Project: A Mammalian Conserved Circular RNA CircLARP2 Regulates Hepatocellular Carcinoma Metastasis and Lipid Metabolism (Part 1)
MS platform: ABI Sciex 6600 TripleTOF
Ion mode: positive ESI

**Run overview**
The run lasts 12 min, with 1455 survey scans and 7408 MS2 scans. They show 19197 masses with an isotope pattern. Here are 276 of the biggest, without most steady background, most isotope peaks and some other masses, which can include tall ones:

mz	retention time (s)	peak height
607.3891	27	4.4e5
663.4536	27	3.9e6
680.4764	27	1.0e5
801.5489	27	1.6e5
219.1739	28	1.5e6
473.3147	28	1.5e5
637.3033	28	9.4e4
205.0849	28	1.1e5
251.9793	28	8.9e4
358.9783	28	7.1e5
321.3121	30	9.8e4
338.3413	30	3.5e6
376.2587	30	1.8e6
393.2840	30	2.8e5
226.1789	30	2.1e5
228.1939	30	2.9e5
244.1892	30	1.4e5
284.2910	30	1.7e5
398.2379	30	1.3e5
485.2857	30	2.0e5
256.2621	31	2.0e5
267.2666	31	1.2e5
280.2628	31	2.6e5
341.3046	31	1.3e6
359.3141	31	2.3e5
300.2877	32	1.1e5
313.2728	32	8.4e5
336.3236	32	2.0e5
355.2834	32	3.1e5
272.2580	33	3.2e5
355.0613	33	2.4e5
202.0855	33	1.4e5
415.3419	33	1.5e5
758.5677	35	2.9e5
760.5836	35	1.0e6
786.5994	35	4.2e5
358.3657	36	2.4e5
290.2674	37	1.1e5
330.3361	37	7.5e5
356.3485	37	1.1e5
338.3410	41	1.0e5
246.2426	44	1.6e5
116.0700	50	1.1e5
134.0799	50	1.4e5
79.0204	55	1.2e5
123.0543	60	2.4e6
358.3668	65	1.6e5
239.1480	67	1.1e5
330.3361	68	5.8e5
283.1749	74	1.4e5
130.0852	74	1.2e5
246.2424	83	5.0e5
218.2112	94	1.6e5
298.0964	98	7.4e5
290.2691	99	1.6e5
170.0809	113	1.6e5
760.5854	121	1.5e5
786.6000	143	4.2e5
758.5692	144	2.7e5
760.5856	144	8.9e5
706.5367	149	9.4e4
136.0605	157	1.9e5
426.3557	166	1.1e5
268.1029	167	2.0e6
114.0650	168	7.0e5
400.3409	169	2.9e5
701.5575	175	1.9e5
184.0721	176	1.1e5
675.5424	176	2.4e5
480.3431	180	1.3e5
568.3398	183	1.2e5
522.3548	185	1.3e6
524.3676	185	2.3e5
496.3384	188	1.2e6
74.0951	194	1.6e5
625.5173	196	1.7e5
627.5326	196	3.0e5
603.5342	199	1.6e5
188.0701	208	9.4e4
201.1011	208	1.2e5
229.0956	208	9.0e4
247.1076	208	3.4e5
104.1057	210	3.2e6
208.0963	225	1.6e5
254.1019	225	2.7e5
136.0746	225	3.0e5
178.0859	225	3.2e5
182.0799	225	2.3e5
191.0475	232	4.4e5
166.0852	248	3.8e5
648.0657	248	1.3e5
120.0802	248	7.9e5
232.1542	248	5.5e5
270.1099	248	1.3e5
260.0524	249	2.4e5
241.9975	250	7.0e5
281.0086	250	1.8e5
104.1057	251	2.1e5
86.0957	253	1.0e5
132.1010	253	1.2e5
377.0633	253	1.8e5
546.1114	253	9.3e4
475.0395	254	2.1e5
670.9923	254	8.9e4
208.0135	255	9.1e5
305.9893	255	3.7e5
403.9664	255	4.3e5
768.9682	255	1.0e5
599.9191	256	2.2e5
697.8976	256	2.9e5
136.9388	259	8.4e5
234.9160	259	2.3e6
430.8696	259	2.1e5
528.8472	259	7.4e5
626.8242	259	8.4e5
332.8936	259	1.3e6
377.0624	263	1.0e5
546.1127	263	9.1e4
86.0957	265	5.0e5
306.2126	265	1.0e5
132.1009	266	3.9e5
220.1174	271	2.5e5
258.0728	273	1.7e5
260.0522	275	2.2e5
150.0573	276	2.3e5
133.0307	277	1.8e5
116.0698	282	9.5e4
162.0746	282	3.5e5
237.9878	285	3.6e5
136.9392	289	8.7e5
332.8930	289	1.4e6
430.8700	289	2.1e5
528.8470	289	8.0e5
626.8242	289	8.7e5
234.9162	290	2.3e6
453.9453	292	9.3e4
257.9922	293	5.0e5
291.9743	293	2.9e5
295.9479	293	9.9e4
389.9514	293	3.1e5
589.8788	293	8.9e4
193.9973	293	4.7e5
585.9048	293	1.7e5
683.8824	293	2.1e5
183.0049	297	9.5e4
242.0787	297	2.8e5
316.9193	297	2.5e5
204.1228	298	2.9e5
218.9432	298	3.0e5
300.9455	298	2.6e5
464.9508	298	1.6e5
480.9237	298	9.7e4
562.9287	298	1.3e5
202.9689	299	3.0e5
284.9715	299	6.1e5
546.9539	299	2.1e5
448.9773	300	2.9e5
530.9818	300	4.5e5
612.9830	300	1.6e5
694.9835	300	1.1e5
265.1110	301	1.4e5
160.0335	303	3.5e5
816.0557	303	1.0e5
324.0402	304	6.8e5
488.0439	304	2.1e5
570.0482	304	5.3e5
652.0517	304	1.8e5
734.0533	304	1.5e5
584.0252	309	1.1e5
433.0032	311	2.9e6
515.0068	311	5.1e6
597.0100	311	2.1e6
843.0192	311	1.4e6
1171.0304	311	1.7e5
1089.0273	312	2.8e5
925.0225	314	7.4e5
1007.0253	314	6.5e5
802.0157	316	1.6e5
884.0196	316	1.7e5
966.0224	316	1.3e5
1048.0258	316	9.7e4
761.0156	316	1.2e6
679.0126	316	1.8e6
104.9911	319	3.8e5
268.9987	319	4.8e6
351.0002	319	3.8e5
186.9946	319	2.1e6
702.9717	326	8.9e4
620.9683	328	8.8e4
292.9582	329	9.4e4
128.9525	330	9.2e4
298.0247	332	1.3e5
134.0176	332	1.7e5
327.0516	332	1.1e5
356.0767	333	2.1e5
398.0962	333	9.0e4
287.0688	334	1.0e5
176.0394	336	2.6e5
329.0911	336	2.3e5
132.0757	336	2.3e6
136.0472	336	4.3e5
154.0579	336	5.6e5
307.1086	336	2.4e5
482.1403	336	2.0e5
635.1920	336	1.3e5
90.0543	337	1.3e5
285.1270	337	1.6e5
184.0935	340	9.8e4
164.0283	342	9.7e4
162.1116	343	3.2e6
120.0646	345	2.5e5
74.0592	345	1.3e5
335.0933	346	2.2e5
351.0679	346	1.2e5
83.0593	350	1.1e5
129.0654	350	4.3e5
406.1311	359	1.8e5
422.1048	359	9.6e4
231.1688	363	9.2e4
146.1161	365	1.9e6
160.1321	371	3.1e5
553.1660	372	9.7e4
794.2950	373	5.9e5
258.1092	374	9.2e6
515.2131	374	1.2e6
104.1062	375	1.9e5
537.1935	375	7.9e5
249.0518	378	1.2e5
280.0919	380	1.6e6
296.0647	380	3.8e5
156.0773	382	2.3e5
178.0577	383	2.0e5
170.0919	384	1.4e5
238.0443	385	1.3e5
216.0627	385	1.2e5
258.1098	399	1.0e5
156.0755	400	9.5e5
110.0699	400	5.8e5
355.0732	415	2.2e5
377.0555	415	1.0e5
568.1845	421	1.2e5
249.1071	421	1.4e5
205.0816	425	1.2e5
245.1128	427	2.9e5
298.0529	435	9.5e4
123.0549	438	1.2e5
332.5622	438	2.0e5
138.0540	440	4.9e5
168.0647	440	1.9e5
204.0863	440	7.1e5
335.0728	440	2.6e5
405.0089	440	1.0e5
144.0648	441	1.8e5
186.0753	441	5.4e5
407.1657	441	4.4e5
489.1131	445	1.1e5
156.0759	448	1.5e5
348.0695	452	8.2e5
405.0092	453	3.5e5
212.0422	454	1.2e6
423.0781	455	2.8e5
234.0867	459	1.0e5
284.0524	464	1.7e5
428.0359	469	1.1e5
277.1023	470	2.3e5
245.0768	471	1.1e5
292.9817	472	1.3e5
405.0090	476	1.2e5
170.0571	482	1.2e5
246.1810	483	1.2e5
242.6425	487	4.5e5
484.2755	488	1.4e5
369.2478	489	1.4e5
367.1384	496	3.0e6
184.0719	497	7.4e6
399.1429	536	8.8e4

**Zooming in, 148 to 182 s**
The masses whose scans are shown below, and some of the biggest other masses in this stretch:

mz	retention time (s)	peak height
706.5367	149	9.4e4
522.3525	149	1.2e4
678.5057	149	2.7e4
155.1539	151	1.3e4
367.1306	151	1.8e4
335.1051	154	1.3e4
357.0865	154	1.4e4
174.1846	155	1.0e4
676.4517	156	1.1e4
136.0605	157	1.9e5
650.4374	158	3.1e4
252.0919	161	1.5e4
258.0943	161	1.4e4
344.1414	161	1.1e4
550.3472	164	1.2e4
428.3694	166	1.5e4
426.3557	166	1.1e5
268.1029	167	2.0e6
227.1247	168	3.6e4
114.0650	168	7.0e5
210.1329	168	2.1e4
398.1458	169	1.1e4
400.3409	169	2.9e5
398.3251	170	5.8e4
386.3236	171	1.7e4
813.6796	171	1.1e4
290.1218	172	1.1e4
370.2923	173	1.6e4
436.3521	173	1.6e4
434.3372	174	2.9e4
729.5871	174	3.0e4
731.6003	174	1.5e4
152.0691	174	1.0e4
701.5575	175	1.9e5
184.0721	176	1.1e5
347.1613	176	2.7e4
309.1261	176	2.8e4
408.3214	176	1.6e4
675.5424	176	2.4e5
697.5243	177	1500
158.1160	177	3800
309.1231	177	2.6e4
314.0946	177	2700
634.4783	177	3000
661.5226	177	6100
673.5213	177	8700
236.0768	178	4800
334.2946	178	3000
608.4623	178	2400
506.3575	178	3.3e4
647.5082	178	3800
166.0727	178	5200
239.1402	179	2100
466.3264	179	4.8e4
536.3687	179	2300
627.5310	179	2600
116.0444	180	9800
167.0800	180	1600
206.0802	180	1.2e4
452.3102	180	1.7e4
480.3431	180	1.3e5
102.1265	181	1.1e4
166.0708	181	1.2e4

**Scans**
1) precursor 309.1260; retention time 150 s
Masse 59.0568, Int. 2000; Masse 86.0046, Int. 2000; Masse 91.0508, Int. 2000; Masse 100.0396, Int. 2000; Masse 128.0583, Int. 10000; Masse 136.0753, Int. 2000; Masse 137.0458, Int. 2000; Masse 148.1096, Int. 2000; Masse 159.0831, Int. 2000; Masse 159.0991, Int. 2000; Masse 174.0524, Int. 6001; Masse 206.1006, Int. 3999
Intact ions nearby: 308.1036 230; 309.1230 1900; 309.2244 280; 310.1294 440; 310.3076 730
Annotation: [M+H]+ of C15H20N2O3S, probably benzylpenilloic acid, CC1(C)SC(CNC(=O)Cc2ccccc2)NC1C(=O)O. Likely class: Carboxylic acids and derivatives. A better scan would help confirm this.
Possible structures for C15H20N2O3S [M+H]+ (probability):
benzylpenilloic acid, CC1(C)SC(CNC(=O)Cc2ccccc2)NC1C(=O)O: 74%
something else: 26%

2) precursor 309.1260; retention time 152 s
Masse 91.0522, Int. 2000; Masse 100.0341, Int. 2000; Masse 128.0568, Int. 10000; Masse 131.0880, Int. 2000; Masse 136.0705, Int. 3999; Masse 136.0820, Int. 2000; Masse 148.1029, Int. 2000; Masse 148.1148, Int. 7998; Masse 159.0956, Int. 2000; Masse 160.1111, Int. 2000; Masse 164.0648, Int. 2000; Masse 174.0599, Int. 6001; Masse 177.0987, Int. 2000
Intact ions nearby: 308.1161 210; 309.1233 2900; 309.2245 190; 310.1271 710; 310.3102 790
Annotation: Tentatively benzylpenilloic acid, CC1(C)SC(CNC(=O)Cc2ccccc2)NC1C(=O)O (C15H20N2O3S, [M+H]+).

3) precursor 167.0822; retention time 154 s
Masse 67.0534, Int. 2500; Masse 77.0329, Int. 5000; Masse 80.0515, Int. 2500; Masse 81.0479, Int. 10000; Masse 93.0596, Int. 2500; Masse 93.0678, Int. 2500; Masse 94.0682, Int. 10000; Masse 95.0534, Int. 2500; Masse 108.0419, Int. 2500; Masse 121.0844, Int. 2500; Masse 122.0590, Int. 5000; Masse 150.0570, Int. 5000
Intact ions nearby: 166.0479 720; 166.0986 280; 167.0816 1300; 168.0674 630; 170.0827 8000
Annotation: Ion formula probably C8H11N2O2+. A better scan would help confirm this. Some main peaks are unassigned, so the spectrum may be mixed.

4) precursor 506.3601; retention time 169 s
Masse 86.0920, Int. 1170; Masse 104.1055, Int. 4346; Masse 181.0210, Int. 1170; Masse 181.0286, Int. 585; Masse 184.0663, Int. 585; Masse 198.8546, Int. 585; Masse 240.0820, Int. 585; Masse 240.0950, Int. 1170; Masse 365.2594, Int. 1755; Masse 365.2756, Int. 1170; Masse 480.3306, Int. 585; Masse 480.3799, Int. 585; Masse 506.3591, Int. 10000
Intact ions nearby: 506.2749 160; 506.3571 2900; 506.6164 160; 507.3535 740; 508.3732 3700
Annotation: Ion formula C26H53NO6P+; adduct and structure open. A better scan would help confirm this.

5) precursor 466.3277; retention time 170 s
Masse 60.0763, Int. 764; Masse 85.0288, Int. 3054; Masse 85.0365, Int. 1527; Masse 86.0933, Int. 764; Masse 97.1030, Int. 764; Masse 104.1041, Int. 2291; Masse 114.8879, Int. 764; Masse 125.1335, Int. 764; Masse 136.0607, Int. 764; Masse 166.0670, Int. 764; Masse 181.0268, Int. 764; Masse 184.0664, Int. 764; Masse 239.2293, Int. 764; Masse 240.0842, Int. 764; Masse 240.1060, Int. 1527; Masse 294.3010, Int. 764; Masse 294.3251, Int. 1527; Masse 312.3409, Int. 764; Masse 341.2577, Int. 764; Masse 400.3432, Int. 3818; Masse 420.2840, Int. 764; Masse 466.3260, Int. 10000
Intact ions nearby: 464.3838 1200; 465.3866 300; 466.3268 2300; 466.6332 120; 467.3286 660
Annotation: Mass differences fit C2H6O to 420.2840. Ion formula probably C23H49NO6P+. A better scan would help confirm this.

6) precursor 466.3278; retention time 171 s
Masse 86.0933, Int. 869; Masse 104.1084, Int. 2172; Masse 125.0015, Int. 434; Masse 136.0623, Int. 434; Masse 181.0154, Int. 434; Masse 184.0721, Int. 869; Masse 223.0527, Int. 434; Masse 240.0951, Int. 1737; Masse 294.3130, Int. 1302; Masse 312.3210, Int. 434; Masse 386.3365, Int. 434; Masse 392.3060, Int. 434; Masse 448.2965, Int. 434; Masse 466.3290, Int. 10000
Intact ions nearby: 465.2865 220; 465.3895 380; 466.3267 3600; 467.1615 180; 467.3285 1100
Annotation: Assigned product ions: 294.3130 C20H40N+, 184.0721 C5H15NO4P+. Ion formula probably C23H49NO6P+.

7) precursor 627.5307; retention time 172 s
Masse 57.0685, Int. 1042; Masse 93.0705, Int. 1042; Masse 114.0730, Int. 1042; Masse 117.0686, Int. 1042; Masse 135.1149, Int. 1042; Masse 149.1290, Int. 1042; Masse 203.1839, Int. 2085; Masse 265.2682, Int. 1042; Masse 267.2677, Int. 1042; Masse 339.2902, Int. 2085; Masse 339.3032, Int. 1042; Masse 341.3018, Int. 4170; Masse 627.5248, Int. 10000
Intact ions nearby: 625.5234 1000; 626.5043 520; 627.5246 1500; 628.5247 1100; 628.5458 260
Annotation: Low-mass fragments fit 93.0705 C7H9+, 57.0685 C4H9+.

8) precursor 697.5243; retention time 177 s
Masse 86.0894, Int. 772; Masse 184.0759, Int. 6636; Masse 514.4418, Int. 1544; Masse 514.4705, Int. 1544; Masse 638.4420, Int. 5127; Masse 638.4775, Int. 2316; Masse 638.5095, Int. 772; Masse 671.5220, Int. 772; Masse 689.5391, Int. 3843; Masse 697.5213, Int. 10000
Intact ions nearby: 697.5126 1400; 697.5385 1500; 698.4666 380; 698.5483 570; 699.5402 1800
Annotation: Ion formula C37H75N2NaO6P+; adduct and structure open. This ion alone may not settle the call.

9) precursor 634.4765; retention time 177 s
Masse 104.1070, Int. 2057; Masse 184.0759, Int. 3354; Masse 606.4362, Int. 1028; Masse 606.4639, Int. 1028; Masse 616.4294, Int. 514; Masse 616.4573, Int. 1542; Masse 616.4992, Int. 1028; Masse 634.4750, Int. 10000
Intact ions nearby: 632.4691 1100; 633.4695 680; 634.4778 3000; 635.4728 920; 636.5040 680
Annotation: Assigned product ions: 184.0759 C12H10NO+, 104.1070 C5H14NO+. A weak lead: LPC 26:1, C34H68NO7P, [M+H]+.

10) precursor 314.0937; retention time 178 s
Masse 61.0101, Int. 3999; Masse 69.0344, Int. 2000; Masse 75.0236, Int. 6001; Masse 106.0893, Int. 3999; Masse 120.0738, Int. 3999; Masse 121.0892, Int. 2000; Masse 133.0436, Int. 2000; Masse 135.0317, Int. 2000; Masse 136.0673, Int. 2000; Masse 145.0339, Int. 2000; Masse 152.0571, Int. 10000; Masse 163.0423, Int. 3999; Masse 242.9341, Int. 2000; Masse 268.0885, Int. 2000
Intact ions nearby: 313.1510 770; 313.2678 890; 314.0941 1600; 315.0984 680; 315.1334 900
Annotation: Mass differences fit CH2O2 to 268.0885. Low-mass fragments fit 69.0344 C4H5O+.

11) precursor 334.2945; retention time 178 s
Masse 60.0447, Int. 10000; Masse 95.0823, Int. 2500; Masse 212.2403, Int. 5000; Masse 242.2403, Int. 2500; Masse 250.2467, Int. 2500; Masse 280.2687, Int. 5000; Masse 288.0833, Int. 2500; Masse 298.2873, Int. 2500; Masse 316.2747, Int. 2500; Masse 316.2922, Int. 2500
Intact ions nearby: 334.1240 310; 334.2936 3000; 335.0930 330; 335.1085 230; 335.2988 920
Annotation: Ion formula probably C18H40NO4+. A better scan would help confirm this. Some main peaks are unassigned, so the spectrum may be mixed.

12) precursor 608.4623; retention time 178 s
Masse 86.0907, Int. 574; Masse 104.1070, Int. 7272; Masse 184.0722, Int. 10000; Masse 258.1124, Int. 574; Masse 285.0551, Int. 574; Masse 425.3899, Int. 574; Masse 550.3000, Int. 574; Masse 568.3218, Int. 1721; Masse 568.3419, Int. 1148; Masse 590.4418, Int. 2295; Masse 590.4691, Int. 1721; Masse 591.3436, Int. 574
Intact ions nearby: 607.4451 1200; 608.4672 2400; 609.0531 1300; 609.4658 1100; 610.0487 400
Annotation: Peaks explained: 184.0722 C5H15NO4P+, 104.1070 C5H14NO+. Fragments are those of a lysophosphatidylcholine. Mass fits LPC 24:0, C32H66NO7P, as [M+H]+. Branching and the place of the chain on the backbone are not determined.

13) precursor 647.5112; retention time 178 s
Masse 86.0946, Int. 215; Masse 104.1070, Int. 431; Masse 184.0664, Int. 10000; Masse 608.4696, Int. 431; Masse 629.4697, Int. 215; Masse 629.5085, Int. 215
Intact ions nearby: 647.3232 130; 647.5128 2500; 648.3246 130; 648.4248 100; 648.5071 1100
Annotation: Ion formula probably C35H72N2O6P+.

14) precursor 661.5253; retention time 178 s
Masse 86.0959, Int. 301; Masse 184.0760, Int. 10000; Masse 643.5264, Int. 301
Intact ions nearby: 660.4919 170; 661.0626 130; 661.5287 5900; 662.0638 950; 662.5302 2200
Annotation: Likely formula C36H73N2O6P ([M+H]+, ion C36H74N2O6P+).

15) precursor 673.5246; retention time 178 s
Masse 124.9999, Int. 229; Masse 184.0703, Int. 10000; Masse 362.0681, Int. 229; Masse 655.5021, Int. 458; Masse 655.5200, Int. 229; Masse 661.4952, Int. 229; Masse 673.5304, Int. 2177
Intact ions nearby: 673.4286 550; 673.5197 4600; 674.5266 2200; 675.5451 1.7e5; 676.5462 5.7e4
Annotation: Ion formula probably C37H74N2O6P+. A better scan would help confirm this.

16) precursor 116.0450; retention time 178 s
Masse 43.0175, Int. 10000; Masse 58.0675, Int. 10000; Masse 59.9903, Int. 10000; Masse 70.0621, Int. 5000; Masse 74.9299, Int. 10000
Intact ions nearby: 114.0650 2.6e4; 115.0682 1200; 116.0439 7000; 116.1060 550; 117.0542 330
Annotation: Ion formula probably C3H6N3O2+. May be an in-source fragment. Some main peaks are unassigned, so the spectrum may be mixed.

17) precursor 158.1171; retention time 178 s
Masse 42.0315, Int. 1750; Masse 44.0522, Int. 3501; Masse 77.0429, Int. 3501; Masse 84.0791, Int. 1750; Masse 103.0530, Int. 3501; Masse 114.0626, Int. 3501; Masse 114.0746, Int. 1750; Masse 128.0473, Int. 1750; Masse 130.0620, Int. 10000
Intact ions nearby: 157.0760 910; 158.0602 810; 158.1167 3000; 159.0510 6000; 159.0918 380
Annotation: Ion formula probably C8H16NO2+. A better scan would help confirm this. Some main peaks are unassigned, so the spectrum may be mixed.

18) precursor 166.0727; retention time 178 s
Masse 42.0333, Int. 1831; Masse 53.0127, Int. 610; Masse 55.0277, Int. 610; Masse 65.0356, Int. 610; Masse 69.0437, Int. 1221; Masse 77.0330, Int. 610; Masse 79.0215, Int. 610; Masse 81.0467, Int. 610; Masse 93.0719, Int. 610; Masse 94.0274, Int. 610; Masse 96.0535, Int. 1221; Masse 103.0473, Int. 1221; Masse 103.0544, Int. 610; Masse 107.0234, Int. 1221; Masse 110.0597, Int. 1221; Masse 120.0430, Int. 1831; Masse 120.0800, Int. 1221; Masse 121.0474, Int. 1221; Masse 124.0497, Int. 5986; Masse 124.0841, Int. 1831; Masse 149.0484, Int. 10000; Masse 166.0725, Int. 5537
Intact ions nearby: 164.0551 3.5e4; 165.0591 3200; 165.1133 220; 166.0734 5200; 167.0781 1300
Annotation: Low-mass fragments fit 69.0437 C3H5N2+, 55.0277 C2H3N2+, 53.0127 C2HN2+, 42.0333 C2H4N+.

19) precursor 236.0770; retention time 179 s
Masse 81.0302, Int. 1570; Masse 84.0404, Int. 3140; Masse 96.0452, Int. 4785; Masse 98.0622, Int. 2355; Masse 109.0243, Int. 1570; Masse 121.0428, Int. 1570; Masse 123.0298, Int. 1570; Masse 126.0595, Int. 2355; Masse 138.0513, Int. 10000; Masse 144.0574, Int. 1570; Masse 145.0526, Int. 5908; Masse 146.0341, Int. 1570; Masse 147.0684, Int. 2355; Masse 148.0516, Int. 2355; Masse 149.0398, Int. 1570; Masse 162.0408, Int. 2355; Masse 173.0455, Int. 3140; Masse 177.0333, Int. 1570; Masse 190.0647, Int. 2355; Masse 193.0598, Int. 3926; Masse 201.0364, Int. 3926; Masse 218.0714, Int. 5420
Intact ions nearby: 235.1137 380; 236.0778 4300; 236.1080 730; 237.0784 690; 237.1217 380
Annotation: Ion formula probably C9H10N5O3+. A better scan would help confirm this. Some main peaks are unassigned, so the spectrum may be mixed.

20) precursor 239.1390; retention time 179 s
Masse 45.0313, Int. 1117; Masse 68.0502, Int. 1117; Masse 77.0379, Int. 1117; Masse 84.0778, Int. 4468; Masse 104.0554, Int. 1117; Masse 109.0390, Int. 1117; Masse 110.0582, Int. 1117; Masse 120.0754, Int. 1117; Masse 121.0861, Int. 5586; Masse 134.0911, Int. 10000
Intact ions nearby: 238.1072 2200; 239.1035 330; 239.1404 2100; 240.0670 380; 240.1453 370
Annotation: Ion formula probably C10H24O4P+. May be an in-source fragment. Some main peaks are unassigned, so the spectrum may be mixed.

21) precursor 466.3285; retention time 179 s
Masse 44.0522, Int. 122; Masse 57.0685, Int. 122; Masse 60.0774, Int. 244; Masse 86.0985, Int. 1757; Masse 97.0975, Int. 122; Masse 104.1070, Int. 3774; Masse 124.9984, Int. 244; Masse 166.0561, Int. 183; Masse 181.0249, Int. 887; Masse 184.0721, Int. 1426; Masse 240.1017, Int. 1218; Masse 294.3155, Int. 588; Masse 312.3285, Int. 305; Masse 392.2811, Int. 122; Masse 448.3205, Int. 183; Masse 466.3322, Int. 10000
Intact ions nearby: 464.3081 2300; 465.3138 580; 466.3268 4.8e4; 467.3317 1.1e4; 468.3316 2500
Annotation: Peaks explained: 294.3155 C20H40N+, 184.0721 C5H15NO4P+, 181.0249 C5H10O5P+, 104.1070 C5H14NO+. Likely formula C23H48NO6P ([M+H]+, ion C23H49NO6P+). Likely class: Glycerophospholipids.

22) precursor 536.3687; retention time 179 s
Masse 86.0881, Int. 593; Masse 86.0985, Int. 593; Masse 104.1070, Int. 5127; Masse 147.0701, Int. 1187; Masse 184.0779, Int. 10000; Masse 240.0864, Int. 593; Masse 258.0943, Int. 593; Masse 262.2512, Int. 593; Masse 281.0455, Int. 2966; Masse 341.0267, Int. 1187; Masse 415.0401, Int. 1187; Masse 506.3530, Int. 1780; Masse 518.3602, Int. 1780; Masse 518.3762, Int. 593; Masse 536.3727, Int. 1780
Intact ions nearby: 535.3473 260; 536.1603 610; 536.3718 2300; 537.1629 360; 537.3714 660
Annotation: Mass differences fit H2O to 518.3602. Ion formula probably C27H55NO7P+. A better scan would help confirm this.

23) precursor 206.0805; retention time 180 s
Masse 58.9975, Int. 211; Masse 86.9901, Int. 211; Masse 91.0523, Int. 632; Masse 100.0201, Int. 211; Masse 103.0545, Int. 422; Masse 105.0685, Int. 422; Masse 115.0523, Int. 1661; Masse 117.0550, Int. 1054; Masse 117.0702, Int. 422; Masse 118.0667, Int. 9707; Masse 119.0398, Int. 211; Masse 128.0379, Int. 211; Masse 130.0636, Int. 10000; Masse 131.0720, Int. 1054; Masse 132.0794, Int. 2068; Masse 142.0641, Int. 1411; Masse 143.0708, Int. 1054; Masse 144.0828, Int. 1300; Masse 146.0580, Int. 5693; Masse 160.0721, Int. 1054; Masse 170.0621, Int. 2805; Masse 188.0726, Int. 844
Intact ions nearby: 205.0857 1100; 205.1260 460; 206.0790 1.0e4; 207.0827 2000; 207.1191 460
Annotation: Peaks explained: 142.0641 C10H8N+, 132.0794 C9H10N+, 130.0636 C9H8N+, 117.0550 C5H9O3+, 105.0685 C8H9+, 103.0545 C8H7+. Putatively Indolelactic acid (C11H11NO3, [M+H]+): O=C(O)C(O)Cc1c[nH]c2ccccc12

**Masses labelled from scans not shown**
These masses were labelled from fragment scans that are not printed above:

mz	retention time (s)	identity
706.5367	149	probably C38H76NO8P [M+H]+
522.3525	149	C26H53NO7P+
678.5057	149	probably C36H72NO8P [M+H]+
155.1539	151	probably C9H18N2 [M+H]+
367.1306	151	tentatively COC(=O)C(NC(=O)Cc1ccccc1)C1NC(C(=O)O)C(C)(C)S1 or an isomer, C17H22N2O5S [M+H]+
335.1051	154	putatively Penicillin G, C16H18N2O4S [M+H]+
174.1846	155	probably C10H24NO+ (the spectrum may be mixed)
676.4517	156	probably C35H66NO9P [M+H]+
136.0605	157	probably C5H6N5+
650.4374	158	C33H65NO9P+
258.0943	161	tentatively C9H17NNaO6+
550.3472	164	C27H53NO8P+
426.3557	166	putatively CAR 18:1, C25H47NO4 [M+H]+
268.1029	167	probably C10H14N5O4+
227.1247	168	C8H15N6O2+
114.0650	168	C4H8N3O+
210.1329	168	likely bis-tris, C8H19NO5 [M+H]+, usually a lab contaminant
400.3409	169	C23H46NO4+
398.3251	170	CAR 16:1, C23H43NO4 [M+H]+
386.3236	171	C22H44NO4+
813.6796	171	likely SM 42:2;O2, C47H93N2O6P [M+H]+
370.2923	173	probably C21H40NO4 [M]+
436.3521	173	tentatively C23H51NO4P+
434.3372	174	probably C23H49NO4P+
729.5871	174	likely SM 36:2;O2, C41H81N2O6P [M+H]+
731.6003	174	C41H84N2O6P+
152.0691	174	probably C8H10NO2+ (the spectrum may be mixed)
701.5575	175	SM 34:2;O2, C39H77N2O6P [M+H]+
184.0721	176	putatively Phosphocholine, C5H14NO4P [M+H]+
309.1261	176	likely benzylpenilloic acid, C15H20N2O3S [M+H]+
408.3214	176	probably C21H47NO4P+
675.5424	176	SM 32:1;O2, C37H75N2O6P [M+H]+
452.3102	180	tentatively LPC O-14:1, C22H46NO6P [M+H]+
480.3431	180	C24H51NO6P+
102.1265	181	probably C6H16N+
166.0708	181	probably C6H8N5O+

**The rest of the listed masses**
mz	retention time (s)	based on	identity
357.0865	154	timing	probably [M+Na]+ of the molecule that gives 335.1051 (putatively Penicillin G)
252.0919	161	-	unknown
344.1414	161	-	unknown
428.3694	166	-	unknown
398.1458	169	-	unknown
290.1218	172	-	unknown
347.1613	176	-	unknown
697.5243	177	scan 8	probably C37H75N2NaO6P+
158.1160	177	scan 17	tentatively C8H16NO2+ (the spectrum may be mixed)
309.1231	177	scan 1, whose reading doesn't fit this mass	unknown
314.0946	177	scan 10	unknown
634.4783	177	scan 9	tentatively LPC 26:1, C34H68NO7P [M+H]+
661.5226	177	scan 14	probably C36H73N2O6P [M+H]+
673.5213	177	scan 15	tentatively C37H74N2O6P+
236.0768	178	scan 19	tentatively C9H10N5O3+ (the spectrum may be mixed)
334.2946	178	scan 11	tentatively C18H40NO4+ (the spectrum may be mixed)
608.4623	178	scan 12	LPC 24:0, C32H66NO7P [M+H]+
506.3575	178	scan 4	probably C26H53NO6P+
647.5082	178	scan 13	tentatively C35H72N2O6P+
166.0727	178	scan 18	unknown
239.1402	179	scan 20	tentatively C10H24O4P+ (the spectrum may be mixed)
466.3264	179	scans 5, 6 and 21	probably C23H48NO6P [M+H]+
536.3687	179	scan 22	tentatively C27H55NO7P+
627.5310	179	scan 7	unknown
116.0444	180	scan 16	tentatively C3H6N3O2+ (the spectrum may be mixed)
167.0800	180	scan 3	tentatively C8H11N2O2+ (the spectrum may be mixed)
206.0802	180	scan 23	putatively Indolelactic acid, C11H11NO3 [M+H]+

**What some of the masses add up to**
- At 154 s, 2 masses probably come from one molecule, putatively Penicillin G (C16H18N2O4S): 335.1051 [M+H]+ and 357.0865 [M+Na]+.